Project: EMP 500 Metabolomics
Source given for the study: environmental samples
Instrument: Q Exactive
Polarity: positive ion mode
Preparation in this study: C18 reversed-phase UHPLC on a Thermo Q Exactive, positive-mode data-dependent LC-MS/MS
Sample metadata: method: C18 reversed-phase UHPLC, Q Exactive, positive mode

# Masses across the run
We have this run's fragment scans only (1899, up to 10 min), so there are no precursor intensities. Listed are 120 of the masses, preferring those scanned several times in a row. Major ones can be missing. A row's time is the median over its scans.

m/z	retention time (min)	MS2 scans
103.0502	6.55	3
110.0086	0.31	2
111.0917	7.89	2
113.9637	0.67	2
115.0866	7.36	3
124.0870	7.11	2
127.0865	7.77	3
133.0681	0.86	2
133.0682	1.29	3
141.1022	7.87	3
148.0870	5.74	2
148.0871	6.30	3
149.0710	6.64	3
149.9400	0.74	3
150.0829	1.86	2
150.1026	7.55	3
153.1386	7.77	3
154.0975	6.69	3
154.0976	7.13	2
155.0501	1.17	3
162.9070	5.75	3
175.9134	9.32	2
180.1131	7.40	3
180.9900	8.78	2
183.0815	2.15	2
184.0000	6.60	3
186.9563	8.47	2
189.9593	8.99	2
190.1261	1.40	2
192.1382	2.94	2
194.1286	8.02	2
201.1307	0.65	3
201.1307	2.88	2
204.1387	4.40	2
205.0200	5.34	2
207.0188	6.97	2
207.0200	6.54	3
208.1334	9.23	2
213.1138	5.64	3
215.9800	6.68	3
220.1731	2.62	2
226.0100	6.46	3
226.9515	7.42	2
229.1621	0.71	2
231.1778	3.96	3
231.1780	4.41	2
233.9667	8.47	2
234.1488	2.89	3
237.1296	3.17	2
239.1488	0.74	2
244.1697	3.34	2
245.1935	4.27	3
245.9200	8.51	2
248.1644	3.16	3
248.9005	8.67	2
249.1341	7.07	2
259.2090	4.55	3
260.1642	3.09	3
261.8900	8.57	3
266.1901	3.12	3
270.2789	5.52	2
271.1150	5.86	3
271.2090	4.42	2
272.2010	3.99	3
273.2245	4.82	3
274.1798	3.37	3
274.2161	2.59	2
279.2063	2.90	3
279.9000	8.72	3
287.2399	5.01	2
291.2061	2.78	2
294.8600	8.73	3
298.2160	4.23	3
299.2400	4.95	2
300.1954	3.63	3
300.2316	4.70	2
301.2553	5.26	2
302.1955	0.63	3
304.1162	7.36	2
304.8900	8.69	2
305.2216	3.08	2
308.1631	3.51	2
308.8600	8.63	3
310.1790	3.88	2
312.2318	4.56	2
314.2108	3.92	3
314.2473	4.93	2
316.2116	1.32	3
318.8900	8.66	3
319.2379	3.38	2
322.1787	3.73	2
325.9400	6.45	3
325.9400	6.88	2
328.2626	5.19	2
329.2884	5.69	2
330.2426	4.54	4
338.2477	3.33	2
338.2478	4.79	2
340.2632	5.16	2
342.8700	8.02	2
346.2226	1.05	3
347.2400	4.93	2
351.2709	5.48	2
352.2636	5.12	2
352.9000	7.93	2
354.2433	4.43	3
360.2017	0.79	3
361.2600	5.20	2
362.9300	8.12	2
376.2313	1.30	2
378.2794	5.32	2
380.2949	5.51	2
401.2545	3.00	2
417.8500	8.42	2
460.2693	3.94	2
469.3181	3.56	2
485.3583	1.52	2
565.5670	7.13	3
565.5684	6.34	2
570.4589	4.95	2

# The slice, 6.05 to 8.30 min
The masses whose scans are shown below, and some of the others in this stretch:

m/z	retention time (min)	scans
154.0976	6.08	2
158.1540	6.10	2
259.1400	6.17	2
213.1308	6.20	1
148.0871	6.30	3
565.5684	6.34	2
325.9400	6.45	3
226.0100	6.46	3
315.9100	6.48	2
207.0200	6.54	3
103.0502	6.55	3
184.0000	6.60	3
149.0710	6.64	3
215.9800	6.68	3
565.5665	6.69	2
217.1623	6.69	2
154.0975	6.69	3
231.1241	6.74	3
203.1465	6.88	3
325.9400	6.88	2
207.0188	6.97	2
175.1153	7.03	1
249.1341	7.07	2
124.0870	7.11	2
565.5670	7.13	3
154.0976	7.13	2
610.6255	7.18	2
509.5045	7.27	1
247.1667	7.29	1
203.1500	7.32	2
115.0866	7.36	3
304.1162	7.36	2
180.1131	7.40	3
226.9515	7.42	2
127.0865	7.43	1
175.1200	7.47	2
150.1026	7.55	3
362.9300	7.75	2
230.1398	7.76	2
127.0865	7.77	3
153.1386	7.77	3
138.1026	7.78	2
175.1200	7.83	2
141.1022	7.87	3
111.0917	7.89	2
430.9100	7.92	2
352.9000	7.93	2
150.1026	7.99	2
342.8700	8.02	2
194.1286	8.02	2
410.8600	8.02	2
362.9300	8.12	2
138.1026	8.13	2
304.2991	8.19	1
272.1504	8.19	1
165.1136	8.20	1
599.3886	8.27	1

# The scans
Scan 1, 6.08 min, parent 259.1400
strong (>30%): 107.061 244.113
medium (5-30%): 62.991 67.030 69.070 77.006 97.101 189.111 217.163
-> Small ions: 97.101 C7H13+, 67.030 C3H3N2+. No confident formula. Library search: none.

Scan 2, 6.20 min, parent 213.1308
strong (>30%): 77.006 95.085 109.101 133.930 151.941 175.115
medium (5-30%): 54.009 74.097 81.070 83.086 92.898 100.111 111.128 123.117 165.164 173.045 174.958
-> Best ion formula, uncertain: C12H21OS+. The call may need more than this one scan. (p = 0.53).
Assigned peaks:
  77.006 = C2H5OS+
  81.070 = C6H9+
  83.086 = C6H11+
  95.085 = C7H11+
  109.101 = C8H13+
  123.117 = C9H15+
  165.164 = C12H21+
  175.115 = C9H19OS+

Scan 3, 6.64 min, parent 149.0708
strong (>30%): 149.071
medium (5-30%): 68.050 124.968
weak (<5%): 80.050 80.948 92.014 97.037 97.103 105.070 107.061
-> Ion formula C8H9N2O+; adduct and structure open. (p = 0.99).
Assigned peaks:
  68.050 = C4H6N+
  80.050 = C5H6N+
  107.061 = C6H7N2+
  149.071 = C8H9N2O+ precursor

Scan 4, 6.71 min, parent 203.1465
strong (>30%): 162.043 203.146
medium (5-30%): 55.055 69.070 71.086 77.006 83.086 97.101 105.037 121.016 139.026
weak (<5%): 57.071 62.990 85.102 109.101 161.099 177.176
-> Best ion formula, uncertain: C11H23OS+. (p = 0.55).
Chance of each structure for C11H22OS [M+H]+:
  CCCCCCCCCCC=S=O (in silico): 0.17
  not listed: 0.83
Assigned peaks:
  55.055 = C4H7+
  57.071 = C4H9+
  62.990 = CH3OS+
  69.070 = C5H9+
  71.086 = C5H11+
  77.006 = C2H5OS+
  83.086 = C6H11+
  85.102 = C6H13+
  97.101 = C7H13+
  105.037 = C4H9OS+
  161.099 = C8H17OS+
  203.146 = C11H23OS+ precursor

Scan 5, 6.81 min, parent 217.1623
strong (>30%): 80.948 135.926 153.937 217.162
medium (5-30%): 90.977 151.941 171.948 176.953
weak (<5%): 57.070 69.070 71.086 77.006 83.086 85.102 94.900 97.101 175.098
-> Best ion formula, uncertain: C12H25OS+. The call may need more than this one scan. Some main peaks are unassigned, so the spectrum may be mixed.

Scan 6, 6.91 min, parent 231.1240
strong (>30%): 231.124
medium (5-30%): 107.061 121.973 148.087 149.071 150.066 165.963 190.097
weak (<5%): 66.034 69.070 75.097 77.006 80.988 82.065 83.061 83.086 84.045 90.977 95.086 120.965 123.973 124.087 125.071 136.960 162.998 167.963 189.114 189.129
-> Ion formula C12H15N4O+; adduct and structure open. (p = 0.97).
Assigned peaks:
  66.034 = C4H4N+
  69.070 = C5H9+
  82.065 = C5H8N+
  83.061 = C4H7N2+
  83.086 = C6H11+
  84.045 = C4H6NO+
  95.086 = C7H11+
  107.061 = C6H7N2+
  124.087 = C6H10N3+
  125.071 = C6H9N2O+
  148.087 = C8H10N3+
  149.071 = C8H9N2O+
  150.066 = C7H8N3O+
  189.114 = C10H13N4+
  190.097 = C10H12N3O+
  231.124 = C12H15N4O+ precursor

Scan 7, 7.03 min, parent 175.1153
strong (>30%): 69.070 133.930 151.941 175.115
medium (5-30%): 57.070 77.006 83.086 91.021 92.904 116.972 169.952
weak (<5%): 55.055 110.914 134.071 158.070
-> Best ion formula, uncertain: C9H19OS+.

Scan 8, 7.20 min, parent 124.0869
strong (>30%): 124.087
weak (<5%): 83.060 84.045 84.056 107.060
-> Ion formula C6H10N3+; adduct and structure open. (p = 1.00).
Assigned peaks:
  83.060 = C4H7N2+
  84.056 = C3H6N3+
  107.060 = C6H7N2+
  124.087 = C6H10N3+ precursor

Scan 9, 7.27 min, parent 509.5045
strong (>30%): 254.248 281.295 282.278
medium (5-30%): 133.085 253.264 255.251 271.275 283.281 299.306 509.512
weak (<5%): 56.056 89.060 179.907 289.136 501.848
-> C32H65N2O2+; most likely C32H64N2O2 as [M+H]+. No structure assigned. (p = 0.92). Likely class: Fatty Acyls.
Chance of each structure for C32H64N2O2 [M+H]+:
  N-[2-(tetradecanoylamino)ethyl]hexadecanamide, CCCCCCCCCCCCCCCC(=O)NCCNC(=O)CCCCCCCCCCCCC: 0.50
  not listed: 0.50
Assigned peaks:
  253.264 = C16H33N2+
  254.248 = C16H32NO+
  271.275 = C16H35N2O+
  281.295 = C18H37N2+
  282.278 = C18H36NO+
  299.306 = C18H39N2O+

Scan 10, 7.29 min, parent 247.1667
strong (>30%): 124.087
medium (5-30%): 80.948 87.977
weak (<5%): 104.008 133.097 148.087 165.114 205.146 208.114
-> Ion formula C12H19N6+; adduct and structure open. (p = 0.92).
Assigned peaks:
  124.087 = C6H10N3+

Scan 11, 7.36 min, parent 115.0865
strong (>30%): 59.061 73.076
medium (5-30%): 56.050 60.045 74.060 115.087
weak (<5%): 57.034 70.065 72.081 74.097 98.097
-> C5H11N2O+; most likely C5H10N2O as [M+H]+. No structure assigned. (p = 0.90).
Chance of each structure for C5H10N2O [M+H]+:
  N-(1-aminopropylidene)acetamide, CCC(N)=NC(C)=O: 0.11
  N-ethanimidoyl-N-methylacetamide, CC(=N)N(C)C(C)=O: 0.05
  not listed: 0.84
Assigned peaks:
  56.050 = C3H6N+
  59.061 = C2H7N2+
  60.045 = C2H6NO+
  70.065 = C4H8N+
  72.081 = C4H10N+
  73.076 = C3H9N2+
  74.060 = C3H8NO+
  115.087 = C5H11N2O+ precursor

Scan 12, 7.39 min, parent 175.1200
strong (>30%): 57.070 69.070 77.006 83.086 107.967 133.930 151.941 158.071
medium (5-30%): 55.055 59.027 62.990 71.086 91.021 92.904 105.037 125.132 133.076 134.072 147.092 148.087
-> Small ions: 83.086 C6H11+, 71.086 C5H11+, 69.070 C5H9+, 57.070 C4H9+, 55.055 C4H7+. No confident formula. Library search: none.

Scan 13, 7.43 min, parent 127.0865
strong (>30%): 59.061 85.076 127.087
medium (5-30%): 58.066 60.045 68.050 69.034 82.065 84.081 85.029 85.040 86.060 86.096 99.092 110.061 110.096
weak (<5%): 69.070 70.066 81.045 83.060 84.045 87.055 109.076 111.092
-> C6H11N2O+; most likely C6H10N2O as [M+H]+. No structure assigned. (p = 0.92).
Chance of each structure for C6H10N2O [M+H]+:
  2,4-dimethyl-4,5-dihydro-1H-pyrimidin-6-one, CC1=NC(C)CC(=O)N1: 0.45
  2-methyl-1,4,5,6-tetrahydro-1,3-diazepin-7-one, CC1=NCCCC(=O)N1: 0.06
  not listed: 0.49
Assigned peaks:
  58.066 = C3H8N+
  59.061 = C2H7N2+
  60.045 = C2H6NO+
  68.050 = C4H6N+
  69.034 = C4H5O+
  69.070 = C5H9+
  70.066 = C4H8N+
  82.065 = C5H8N+
  84.045 = C4H6NO+
  84.081 = C5H10N+
  85.040 = C3H5N2O+
  85.076 = C4H9N2+
  86.060 = C4H8NO+
  99.092 = C5H11N2+
  109.076 = C6H9N2+
  110.061 = C6H8NO+
  127.087 = C6H11N2O+ precursor

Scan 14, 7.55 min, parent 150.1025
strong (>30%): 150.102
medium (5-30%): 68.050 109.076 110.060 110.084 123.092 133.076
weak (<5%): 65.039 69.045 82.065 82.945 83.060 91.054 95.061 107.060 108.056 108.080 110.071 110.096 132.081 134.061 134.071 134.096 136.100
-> Ion formula C8H12N3+; adduct and structure open. (p = 1.00).
Assigned peaks:
  68.050 = C4H6N+
  82.065 = C5H8N+
  83.060 = C4H7N2+
  107.060 = C6H7N2+
  108.056 = C5H6N3+
  108.080 = C7H10N+
  109.076 = C6H9N2+
  110.071 = C5H8N3+
  110.096 = C7H12N+
  123.092 = C7H11N2+
  133.076 = C8H9N2+
  134.071 = C7H8N3+
  150.102 = C8H12N3+ precursor

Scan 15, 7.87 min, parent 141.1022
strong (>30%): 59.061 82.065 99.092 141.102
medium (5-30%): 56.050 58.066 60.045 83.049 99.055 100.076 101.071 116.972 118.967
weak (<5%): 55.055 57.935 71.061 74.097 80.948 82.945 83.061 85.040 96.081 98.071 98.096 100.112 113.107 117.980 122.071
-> Ion formula C7H13N2O+; adduct and structure open. (p = 1.00).
Assigned peaks:
  56.050 = C3H6N+
  58.066 = C3H8N+
  59.061 = C2H7N2+
  60.045 = C2H6NO+
  82.065 = C5H8N+
  83.049 = C5H7O+
  98.096 = C6H12N+
  99.055 = C4H7N2O+
  99.092 = C5H11N2+
  100.076 = C5H10NO+
  101.071 = C4H9N2O+
  141.102 = C7H13N2O+ precursor

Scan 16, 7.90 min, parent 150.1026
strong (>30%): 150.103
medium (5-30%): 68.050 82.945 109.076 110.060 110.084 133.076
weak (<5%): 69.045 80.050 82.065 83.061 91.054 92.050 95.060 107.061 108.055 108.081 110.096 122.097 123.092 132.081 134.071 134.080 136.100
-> Ion formula C8H12N3+; adduct and structure open. (p = 1.00).
Assigned peaks:
  68.050 = C4H6N+
  69.045 = C3H5N2+
  82.065 = C5H8N+
  83.061 = C4H7N2+
  95.060 = C5H7N2+
  108.081 = C7H10N+
  109.076 = C6H9N2+
  110.096 = C7H12N+
  123.092 = C7H11N2+
  133.076 = C8H9N2+
  134.071 = C7H8N3+
  150.103 = C8H12N3+ precursor

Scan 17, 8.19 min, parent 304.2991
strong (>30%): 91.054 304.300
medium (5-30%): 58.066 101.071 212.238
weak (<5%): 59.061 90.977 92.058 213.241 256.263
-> Benzododecinium, CCCCCCCCCCCC[N+](C)(C)Cc1ccccc1 or a close isomer (C21H38N, [M]+). (p = 0.94). Likely class: Benzene and substituted derivatives.
Chance of each structure for C21H38N [M]+:
  Benzododecinium, CCCCCCCCCCCC[N+](C)(C)Cc1ccccc1: 0.48
  not listed: 0.52
Assigned peaks:
  58.066 = C3H8N+
  91.054 = C7H7+
  212.238 = C14H30N+
  304.300 = C21H38N+ precursor

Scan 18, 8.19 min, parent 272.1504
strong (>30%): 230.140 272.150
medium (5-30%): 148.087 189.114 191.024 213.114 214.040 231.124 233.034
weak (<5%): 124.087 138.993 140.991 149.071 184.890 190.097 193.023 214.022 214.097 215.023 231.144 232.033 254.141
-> Ion formula C14H18N5O+; adduct and structure open. This ion alone may not settle the call. (p = 0.95).
Assigned peaks:
  124.087 = C6H10N3+
  148.087 = C8H10N3+
  149.071 = C8H9N2O+
  189.114 = C10H13N4+
  213.114 = C12H13N4+
  230.140 = C12H16N5+
  231.124 = C12H15N4O+
  254.141 = C14H16N5+
  272.150 = C14H18N5O+ precursor

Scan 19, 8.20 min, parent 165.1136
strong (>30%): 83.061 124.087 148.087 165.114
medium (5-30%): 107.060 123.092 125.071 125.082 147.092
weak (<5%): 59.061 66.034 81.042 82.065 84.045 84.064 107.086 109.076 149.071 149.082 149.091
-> Ion formula C8H13N4+; adduct and structure open. (p = 1.00).
Assigned peaks:
  59.061 = C2H7N2+
  66.034 = C4H4N+
  83.061 = C4H7N2+
  107.060 = C6H7N2+
  109.076 = C6H9N2+
  123.092 = C7H11N2+
  124.087 = C6H10N3+
  125.082 = C5H9N4+
  148.087 = C8H10N3+
  149.082 = C7H9N4+
  165.114 = C8H13N4+ precursor

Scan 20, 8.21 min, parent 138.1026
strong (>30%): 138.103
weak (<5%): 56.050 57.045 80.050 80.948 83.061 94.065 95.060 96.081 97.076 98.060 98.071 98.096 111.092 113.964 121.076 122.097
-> Ion formula C7H12N3+; adduct and structure open. (p = 1.00).
Assigned peaks:
  56.050 = C3H6N+
  57.045 = C2H5N2+
  80.050 = C5H6N+
  83.061 = C4H7N2+
  94.065 = C6H8N+
  95.060 = C5H7N2+
  96.081 = C6H10N+
  97.076 = C5H9N2+
  98.071 = C4H8N3+
  98.096 = C6H12N+
  111.092 = C6H11N2+
  121.076 = C7H9N2+
  138.103 = C7H12N3+ precursor

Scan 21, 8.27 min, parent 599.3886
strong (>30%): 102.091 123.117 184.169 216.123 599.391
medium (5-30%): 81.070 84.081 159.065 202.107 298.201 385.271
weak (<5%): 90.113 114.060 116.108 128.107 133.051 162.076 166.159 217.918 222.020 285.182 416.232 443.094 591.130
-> Small ions: 123.117 C9H15+, 84.081 C5H10N+, 81.070 C6H9+. Possible markers: 84.081 (lysine or pipecolate immonium). No confident formula. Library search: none.

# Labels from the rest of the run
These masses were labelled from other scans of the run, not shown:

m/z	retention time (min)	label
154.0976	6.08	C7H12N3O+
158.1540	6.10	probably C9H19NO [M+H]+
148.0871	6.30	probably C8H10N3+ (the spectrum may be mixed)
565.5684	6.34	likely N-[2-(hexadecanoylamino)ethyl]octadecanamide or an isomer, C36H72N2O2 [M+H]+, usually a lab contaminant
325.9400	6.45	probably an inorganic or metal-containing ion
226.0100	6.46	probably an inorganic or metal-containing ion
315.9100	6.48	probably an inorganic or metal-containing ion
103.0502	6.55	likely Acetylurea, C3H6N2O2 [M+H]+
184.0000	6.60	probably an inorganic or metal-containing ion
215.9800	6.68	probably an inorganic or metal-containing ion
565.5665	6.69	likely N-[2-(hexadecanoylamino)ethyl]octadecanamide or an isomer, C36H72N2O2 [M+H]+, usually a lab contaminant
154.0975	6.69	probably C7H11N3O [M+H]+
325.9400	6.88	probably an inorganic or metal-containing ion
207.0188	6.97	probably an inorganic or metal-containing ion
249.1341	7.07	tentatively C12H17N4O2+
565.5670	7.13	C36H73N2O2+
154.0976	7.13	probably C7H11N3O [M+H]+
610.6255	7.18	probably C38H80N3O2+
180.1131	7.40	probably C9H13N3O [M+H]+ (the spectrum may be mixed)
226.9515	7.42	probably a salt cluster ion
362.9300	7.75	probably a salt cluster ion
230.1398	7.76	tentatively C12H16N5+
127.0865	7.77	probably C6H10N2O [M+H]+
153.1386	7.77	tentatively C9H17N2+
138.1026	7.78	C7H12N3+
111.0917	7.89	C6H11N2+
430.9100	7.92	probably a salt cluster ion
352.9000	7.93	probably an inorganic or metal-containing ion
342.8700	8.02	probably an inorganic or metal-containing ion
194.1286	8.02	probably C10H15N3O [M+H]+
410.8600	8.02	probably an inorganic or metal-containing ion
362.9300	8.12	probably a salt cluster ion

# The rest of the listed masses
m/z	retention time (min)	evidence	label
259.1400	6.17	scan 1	not assigned
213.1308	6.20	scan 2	tentatively C12H21OS+
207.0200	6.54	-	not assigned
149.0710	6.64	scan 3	C8H9N2O+
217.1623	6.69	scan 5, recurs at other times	tentatively C12H25OS+ (the spectrum may be mixed) (perhaps background, or a peak's tail)
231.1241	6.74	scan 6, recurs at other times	C12H15N4O+ (perhaps background, or a peak's tail)
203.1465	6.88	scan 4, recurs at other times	tentatively C11H23OS+ (perhaps background, or a peak's tail)
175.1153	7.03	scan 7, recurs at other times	tentatively C9H19OS+ (perhaps background, or a peak's tail)
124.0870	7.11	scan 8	C6H10N3+
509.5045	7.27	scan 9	probably C32H64N2O2 [M+H]+
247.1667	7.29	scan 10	C12H19N6+
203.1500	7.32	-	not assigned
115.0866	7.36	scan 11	probably C5H10N2O [M+H]+
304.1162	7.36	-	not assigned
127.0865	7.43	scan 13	probably C6H10N2O [M+H]+
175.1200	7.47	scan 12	not assigned
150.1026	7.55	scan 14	C8H12N3+
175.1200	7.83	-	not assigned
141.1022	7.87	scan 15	C7H13N2O+
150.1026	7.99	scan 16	C8H12N3+
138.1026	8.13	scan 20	C7H12N3+
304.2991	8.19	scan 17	Benzododecinium or an isomer, C21H38N [M]+, usually a lab contaminant
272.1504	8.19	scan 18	probably C14H18N5O+
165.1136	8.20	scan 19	C8H13N4+
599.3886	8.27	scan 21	not assigned